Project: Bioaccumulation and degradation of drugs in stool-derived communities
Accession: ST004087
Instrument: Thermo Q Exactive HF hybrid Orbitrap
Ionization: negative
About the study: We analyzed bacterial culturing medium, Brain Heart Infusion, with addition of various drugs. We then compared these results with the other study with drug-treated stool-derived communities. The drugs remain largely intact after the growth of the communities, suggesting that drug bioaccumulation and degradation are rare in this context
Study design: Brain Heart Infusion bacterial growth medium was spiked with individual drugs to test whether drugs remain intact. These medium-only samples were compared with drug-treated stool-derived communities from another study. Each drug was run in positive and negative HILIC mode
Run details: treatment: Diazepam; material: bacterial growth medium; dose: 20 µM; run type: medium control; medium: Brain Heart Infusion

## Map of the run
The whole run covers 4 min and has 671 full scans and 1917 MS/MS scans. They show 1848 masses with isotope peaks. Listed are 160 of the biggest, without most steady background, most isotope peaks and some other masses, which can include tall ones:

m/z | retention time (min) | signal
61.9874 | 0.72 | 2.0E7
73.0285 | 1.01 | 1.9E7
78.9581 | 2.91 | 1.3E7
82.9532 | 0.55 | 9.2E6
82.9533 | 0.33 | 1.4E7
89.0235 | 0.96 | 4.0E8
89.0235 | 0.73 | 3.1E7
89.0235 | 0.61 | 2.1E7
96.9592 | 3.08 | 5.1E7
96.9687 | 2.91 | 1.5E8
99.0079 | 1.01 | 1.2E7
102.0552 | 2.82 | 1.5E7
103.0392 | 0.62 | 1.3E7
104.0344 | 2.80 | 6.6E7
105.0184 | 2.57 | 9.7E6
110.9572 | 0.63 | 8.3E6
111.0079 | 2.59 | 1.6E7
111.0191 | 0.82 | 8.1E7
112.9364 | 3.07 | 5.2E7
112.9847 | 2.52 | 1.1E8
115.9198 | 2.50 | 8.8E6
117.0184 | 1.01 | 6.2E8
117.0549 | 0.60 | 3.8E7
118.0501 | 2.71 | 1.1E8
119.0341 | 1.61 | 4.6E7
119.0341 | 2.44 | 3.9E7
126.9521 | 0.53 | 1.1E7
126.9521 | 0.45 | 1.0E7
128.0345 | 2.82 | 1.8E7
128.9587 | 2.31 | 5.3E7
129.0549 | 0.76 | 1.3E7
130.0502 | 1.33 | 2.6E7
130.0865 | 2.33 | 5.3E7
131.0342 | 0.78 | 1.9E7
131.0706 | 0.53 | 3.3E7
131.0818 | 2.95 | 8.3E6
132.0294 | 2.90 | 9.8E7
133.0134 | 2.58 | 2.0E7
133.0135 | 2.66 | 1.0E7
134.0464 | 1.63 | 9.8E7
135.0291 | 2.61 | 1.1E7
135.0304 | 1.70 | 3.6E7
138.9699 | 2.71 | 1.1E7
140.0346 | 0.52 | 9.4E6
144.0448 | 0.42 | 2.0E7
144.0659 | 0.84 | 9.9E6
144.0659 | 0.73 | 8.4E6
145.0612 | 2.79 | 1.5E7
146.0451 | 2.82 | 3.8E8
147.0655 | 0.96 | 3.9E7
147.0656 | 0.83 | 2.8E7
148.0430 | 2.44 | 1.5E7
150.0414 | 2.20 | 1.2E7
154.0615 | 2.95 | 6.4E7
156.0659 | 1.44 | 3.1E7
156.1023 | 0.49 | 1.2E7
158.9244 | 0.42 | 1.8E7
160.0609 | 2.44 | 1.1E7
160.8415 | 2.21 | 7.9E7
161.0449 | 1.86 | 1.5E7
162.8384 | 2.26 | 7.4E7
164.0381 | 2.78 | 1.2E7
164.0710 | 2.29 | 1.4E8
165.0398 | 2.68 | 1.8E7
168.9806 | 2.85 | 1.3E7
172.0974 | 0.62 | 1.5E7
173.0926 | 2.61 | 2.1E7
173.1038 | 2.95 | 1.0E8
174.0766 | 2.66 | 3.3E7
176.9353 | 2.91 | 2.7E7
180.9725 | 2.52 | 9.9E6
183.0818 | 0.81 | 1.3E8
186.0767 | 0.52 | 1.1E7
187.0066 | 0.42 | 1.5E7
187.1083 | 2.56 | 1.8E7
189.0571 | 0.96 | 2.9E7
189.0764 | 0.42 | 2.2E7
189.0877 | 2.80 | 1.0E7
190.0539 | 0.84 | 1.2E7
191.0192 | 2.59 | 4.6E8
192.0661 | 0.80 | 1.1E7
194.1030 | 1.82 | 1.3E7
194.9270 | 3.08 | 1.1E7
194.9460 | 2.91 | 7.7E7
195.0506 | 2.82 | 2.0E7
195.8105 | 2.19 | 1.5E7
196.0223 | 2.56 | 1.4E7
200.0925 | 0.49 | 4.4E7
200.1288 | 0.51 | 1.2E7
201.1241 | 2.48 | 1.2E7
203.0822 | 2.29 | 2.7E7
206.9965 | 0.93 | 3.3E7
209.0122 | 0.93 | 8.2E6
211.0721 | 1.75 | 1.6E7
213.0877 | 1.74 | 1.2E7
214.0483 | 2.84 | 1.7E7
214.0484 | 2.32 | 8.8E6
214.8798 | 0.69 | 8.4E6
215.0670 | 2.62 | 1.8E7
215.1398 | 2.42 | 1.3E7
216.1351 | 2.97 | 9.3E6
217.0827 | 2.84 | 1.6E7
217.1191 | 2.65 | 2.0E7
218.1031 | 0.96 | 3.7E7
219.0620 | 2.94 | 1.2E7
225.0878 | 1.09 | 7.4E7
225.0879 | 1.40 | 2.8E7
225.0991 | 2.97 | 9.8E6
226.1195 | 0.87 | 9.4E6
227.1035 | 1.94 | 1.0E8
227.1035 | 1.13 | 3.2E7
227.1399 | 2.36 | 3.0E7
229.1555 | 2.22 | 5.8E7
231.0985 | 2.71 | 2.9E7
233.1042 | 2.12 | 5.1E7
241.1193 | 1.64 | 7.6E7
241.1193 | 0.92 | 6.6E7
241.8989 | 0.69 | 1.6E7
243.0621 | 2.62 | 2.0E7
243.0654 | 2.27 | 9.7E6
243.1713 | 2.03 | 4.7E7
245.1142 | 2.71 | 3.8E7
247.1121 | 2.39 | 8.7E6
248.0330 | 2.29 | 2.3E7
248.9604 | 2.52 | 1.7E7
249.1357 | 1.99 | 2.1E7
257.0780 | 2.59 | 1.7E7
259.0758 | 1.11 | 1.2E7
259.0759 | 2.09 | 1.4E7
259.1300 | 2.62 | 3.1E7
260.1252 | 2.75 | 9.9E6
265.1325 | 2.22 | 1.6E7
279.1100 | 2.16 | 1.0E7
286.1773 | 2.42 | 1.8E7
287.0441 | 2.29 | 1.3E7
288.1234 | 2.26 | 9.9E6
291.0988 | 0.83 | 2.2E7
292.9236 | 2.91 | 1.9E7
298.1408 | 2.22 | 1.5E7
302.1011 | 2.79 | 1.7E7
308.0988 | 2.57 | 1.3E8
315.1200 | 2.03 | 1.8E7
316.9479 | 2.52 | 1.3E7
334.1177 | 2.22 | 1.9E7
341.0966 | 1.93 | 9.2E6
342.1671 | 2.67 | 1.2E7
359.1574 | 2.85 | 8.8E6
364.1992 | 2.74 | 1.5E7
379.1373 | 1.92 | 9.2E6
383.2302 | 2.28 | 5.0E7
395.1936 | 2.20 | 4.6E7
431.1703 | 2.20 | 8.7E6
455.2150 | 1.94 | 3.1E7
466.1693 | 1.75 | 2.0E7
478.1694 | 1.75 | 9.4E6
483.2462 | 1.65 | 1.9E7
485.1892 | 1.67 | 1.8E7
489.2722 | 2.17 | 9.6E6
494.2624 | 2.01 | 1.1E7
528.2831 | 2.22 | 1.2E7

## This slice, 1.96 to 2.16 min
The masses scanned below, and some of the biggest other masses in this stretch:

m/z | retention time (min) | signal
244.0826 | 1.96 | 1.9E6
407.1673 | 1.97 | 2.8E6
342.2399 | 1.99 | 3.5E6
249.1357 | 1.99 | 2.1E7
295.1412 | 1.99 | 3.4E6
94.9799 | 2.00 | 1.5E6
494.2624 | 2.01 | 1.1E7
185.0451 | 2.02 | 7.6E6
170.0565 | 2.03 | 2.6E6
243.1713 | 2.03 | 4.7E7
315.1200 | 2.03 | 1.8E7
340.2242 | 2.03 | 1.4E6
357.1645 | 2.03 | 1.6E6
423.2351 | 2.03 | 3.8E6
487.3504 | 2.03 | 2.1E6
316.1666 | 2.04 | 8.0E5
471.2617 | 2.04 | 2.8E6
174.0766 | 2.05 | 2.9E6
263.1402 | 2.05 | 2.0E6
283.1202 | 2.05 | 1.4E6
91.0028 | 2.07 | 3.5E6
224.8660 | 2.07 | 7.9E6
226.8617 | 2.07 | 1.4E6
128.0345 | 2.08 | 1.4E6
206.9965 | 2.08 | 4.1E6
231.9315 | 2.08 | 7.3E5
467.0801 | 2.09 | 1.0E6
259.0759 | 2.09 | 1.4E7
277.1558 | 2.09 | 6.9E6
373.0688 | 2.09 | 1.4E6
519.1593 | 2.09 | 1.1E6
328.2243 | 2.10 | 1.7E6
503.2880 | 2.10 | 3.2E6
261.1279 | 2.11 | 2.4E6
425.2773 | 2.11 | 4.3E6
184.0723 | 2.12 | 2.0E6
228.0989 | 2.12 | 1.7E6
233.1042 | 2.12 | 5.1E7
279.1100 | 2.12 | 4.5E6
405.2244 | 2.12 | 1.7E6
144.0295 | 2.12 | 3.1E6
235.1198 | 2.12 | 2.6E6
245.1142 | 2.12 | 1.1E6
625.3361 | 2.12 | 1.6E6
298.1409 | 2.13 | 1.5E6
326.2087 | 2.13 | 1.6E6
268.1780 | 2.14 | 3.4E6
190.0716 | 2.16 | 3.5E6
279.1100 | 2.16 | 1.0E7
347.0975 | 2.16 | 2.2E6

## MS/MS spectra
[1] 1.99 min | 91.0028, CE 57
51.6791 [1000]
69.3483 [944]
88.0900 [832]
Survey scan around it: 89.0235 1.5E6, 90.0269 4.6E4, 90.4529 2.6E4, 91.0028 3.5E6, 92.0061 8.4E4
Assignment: Reads as inorganic or metal-containing ion. A better scan would help confirm this.

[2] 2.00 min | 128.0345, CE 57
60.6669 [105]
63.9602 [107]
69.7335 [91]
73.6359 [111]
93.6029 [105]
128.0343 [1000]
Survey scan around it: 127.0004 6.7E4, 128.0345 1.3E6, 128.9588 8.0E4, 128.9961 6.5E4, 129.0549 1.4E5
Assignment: Ion formula probably C5H6NO3-. A better scan would help confirm this.

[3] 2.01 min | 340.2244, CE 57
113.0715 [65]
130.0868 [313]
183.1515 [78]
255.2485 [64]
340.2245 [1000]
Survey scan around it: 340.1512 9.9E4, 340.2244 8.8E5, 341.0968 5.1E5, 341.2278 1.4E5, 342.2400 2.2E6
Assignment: Ion formula probably C17H30N3O4-.
Annotated peaks: 113.0715 C5H9N2O-; 130.0868 C6H12NO2-; 340.2245 precursor
Structure candidates for C17H31N3O4 [M-H]-, most likely first: Pro-Ile-Ile, CCC(C)C(NC(=O)C(NC(=O)C1CCCN1)C(C)CC)C(=O)O (0.08); diprotin A, CCC(C)C(N)C(=O)N1CCCC1C(=O)NC(C(=O)O)C(C)CC (0.07); Pro-Leu-Ile, CCC(C)C(NC(=O)C(CC(C)C)NC(=O)C1CCCN1)C(=O)O (0.06); none of these (0.79)

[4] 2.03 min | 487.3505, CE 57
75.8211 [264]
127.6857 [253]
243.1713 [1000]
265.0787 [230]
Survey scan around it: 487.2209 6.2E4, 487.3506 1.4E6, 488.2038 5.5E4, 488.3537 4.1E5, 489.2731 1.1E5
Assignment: Ion formula C24H47N4O6-; adduct and structure open. Class: Carboxylic acids and derivatives. Another ion of the same compound would help confirm this.
Annotated peaks: 243.1713 C12H23N2O3-

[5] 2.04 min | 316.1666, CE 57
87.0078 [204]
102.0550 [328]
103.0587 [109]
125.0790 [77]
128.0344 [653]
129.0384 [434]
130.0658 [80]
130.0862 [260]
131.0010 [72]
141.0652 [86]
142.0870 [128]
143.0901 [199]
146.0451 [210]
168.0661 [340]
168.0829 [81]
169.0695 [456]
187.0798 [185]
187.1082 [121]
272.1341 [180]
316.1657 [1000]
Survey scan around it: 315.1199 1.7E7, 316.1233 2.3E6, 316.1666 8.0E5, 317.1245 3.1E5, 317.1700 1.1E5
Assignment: Ion formula probably C17H22N3O3-. The spectrum may be mixed.
Annotated peaks: 87.0078 C3H3O3-; 102.0550 C4H8NO2-; 128.0344 C5H6NO3-; 130.0658 C9H8N-; 130.0862 C6H12NO2-; 141.0652 C6H9N2O2-; 142.0870 C7H12NO2-; 168.0661 C8H10NO3-; 187.1082 C8H15N2O3-; 316.1657 precursor
Structure candidates for C17H23N3O3 [M-H]-, most likely first: CC(C)CC(NC(=O)C(N)Cc1c[nH]c2ccccc12)C(=O)O (0.07); tryptophylisoleucine, CCC(C)C(NC(=O)C(N)Cc1c[nH]c2ccccc12)C(=O)O (0.05); none of these (0.88)

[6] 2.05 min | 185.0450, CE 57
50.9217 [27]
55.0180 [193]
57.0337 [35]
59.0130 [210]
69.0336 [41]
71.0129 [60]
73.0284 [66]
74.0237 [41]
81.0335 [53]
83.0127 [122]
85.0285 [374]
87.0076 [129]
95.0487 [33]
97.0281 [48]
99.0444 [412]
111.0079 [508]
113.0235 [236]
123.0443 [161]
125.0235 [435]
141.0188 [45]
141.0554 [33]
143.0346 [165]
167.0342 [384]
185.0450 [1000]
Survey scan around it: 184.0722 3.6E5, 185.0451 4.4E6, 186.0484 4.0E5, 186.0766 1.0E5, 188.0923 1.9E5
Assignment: Ion formula probably C8H9O5-. The call may need more than this one scan.
Annotated peaks: 55.0180 C3H3O-; 57.0337 C3H5O-; 59.0130 C2H3O2-; 69.0336 C4H5O-; 71.0129 C3H3O2-; 73.0284 C3H5O2-; 81.0335 C5H5O-; 83.0127 C4H3O2-; 85.0285 C4H5O2-; 87.0076 C3H3O3-; 95.0487 C6H7O-; 97.0281 C5H5O2-; 99.0444 C5H7O2-; 111.0079 C5H3O3-; 113.0235 C5H5O3-; 123.0443 C7H7O2-; 125.0235 C6H5O3-; 141.0188 C6H5O4-; 141.0554 C7H9O3-; 143.0346 C6H7O4-; 167.0342 C8H7O4-; 185.0450 precursor

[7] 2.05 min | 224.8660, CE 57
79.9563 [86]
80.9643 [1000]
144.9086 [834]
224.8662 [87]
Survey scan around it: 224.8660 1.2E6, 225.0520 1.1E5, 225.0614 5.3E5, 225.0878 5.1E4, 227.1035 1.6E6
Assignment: Reads as inorganic or metal-containing ion.

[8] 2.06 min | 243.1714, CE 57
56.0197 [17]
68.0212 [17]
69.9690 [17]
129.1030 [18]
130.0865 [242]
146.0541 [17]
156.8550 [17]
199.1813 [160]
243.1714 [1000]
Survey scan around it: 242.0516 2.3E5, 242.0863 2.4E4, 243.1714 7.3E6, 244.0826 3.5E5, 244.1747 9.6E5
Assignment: Ion C12H23N2O3-, likely [M-H]- of C12H24N2O3; structure open.
Annotated peaks: 129.1030 C6H13N2O-; 130.0865 C6H12NO2-; 199.1813 C11H23N2O-; 243.1714 precursor

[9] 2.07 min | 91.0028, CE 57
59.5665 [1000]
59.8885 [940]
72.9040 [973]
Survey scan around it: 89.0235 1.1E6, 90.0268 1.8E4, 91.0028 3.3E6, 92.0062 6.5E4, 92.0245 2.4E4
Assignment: Reads as inorganic or metal-containing ion. A better scan would help confirm this.

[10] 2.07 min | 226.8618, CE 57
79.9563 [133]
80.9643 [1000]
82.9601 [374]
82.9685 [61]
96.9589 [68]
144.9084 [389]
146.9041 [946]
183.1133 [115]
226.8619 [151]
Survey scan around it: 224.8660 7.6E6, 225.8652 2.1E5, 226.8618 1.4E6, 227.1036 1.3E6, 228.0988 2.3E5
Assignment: Reads as inorganic or metal-containing ion. The spectrum may be mixed.

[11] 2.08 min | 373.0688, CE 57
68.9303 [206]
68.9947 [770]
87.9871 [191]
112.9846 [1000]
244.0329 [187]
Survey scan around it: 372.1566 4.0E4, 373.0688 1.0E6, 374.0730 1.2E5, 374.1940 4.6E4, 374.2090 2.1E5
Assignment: Tentatively PyroGlu-Met, CSCCC(NC(=O)C1CCC(=O)N1)C(=O)O or a related isomer (C10H16N2O4S, [M+CF3COO]-). Class: Carboxylic acids and derivatives. Another ion of the same compound would help confirm this.
Annotated peaks: 68.9947 CF3-

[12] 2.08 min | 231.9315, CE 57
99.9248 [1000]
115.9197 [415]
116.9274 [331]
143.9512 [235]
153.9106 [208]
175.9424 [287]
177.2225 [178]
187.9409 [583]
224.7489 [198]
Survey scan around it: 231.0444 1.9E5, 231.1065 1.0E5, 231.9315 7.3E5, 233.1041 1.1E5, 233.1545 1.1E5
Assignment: Reads as inorganic or metal-containing ion.

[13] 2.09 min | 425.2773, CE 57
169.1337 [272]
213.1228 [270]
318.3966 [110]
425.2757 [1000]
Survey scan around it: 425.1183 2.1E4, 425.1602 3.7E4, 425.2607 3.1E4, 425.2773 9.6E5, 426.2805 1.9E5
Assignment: Ion formula probably C21H37N4O5-.
Annotated peaks: 169.1337 C9H17N2O-; 213.1228 C10H17N2O3-; 425.2757 precursor
Structure candidates for C21H38N4O5 [M-H]-, most likely first: CC(C)CC(NC(=O)C(N)C(C)C)C(=O)N1CCCC1C(=O)NC(C(=O)O)C(C)C (0.37); none of these (0.63)

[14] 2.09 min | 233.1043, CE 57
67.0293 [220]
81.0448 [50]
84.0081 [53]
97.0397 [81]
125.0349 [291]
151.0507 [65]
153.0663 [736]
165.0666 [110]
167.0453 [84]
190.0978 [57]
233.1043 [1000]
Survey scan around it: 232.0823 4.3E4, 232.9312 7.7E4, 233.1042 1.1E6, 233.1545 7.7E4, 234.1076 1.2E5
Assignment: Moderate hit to Cyclo(his-pro), O=C1NC(Cc2cnc[nH]2)C(=O)N2CCCC12; C11H14N4O2 as [M-H]-. The formula is firmer than the structure.
Annotated peaks: 67.0293 C3H3N2-; 81.0448 C4H5N2-; 84.0081 C3H2NO2-; 97.0397 C4H5N2O-; 125.0349 C5H5N2O2-; 151.0507 C7H7N2O2-; 153.0663 C7H9N2O2-; 165.0666 C8H9N2O2-; 190.0978 C10H12N3O-; 233.1043 precursor

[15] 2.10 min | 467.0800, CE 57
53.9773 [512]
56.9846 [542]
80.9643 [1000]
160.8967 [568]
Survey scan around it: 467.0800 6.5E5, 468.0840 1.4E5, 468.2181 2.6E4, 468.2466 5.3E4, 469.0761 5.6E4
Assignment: Reads as inorganic or metal-containing ion.

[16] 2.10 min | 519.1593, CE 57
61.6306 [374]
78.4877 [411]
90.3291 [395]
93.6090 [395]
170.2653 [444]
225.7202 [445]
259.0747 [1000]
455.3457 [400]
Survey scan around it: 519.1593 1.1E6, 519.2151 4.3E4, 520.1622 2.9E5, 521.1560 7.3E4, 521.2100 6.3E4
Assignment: Elutes with scan 11, and together they fit one molecule, C10H16N2O4S, as [M+CF3COO]- there and [2M-H]- here. So this ion is probably C20H31N4O8S2-.

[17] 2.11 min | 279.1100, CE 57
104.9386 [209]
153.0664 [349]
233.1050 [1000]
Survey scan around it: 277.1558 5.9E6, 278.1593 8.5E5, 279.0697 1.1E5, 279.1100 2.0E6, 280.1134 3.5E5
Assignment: Comes out with scan 14, and the two masses fit one molecule, C11H14N4O2, as [M-H]- there and [M+HCOO]- here. So this ion is probably C12H15N4O4-.

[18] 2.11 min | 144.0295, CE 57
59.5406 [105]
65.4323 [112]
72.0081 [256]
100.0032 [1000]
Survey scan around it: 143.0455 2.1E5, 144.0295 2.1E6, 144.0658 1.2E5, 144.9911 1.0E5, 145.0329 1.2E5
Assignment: Ion C5H6NO4-, likely [M-H]- of C5H7NO4; structure open.
Annotated peaks: 72.0081 C2H2NO2-; 100.0032 C3H2NO3-

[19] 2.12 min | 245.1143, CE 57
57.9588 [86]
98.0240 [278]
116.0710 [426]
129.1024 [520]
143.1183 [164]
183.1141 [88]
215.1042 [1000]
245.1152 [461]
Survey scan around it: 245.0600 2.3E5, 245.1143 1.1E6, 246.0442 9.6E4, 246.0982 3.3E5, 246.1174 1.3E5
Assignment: Ion C10H17N2O5-, likely [M-H]- of C10H18N2O5; structure open. Class: Carboxylic acids and derivatives.
Annotated peaks: 98.0240 C4H4NO2-; 116.0710 C5H10NO2-; 129.1024 C6H13N2O-; 143.1183 C7H15N2O-; 245.1152 precursor
Structure candidates for C10H18N2O5 [M-H]-, most likely first: CC(=O)NC(CO)C(=O)NC(C(=O)O)C(C)C (in silico) (0.17); none of these (0.83)

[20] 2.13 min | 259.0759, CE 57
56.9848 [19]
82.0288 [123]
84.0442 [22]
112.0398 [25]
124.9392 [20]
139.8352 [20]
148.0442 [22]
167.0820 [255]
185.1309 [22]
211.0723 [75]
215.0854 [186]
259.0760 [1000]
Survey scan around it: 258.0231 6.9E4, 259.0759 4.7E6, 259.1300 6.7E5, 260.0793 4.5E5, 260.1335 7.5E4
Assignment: Appears at about the same time as scan 11, and together they fit one molecule, C10H16N2O4S, as [M+CF3COO]- there and [M-H]- here. Likely PyroGlu-Met, CSCCC(NC(=O)C1CCC(=O)N1)C(=O)O or a close isomer (C10H16N2O4S, [M-H]-). Class: Carboxylic acids and derivatives.
Annotated peaks: 82.0288 C4H4NO-; 84.0442 C4H6NO-; 112.0398 C5H6NO2-; 167.0820 C8H11N2O2-; 211.0723 C9H11N2O4-; 215.0854 C9H15N2O2S-; 259.0760 precursor

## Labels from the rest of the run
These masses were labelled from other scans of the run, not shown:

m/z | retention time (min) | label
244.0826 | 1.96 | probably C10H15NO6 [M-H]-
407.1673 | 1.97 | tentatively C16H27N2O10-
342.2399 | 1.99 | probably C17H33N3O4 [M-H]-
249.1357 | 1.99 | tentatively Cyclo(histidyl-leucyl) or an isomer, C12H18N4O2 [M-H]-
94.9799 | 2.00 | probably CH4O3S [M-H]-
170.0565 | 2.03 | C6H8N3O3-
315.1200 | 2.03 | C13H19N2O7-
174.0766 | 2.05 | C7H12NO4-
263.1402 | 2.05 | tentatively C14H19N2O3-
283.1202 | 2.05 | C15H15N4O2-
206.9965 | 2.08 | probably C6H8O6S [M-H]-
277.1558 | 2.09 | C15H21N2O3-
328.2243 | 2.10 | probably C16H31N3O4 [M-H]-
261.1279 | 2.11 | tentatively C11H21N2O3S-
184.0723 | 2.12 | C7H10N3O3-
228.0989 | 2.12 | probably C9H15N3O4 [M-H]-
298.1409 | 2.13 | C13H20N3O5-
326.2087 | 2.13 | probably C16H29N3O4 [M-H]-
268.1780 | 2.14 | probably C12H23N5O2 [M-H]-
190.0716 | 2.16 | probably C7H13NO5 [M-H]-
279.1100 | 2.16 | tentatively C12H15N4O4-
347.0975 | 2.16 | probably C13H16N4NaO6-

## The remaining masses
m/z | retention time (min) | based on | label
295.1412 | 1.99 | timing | probably [M+HCOO]- of the molecule that gives 249.1357 (tentatively Cyclo(histidyl-leucyl) or an isomer)
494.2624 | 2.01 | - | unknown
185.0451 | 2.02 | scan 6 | tentatively C8H9O5-
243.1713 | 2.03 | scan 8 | probably C12H24N2O3 [M-H]-
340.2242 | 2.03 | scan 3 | tentatively C17H30N3O4-
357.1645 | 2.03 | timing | probably [M+CF3COO]- of the molecule that gives 243.1713 (C12H24N2O3)
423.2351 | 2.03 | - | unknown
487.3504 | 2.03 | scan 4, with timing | probably [2M-H]- of the molecule that gives 243.1713 (C12H24N2O3)
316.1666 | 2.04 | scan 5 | tentatively C17H22N3O3- (the spectrum may be mixed)
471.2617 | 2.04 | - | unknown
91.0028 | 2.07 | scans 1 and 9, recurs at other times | probably an inorganic or metal-containing ion (perhaps background, or a peak's tail)
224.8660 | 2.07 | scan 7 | probably an inorganic or metal-containing ion
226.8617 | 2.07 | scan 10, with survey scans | probably an isotope peak of 224.8660
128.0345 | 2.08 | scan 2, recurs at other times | tentatively C5H6NO3- (perhaps background, or a peak's tail)
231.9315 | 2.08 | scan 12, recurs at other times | probably an inorganic or metal-containing ion (perhaps background, or a peak's tail)
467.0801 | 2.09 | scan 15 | probably an inorganic or metal-containing ion
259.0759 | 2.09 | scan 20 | likely PyroGlu-Met or an isomer, C10H16N2O4S [M-H]-
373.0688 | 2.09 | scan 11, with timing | probably [M+CF3COO]- of the molecule that gives 259.0759 (likely PyroGlu-Met or an isomer)
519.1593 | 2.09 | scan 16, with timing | probably [2M-H]- of the molecule that gives 259.0759 (likely PyroGlu-Met or an isomer)
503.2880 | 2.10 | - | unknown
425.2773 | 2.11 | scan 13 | tentatively C21H37N4O5-
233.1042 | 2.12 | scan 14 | tentatively Cyclo(his-pro) or an isomer, C11H14N4O2 [M-H]-
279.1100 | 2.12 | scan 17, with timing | probably [M+HCOO]- of the molecule that gives 233.1042 (tentatively Cyclo(his-pro) or an isomer)
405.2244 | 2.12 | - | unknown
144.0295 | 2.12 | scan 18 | probably C5H7NO4 [M-H]-
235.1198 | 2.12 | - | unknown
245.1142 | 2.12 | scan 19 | probably C10H18N2O5 [M-H]-
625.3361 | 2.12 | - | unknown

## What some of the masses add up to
- At 1.99 min, 2 masses probably come from one molecule, tentatively Cyclo(histidyl-leucyl) or an isomer (C12H18N4O2): 249.1357 [M-H]- and 295.1412 [M+HCOO]-.
- At 2.03 min, 3 masses probably come from one molecule, C12H24N2O3: 243.1713 [M-H]-, 357.1645 [M+CF3COO]- and 487.3504 [2M-H]-.
- At 2.09 min, 3 masses probably come from one molecule, likely PyroGlu-Met or an isomer (C10H16N2O4S): 259.0759 [M-H]-, 373.0688 [M+CF3COO]- and 519.1593 [2M-H]-.
- At 2.12 min, 2 masses probably come from one molecule, tentatively Cyclo(his-pro) or an isomer (C11H14N4O2): 233.1042 [M-H]- and 279.1100 [M+HCOO]-.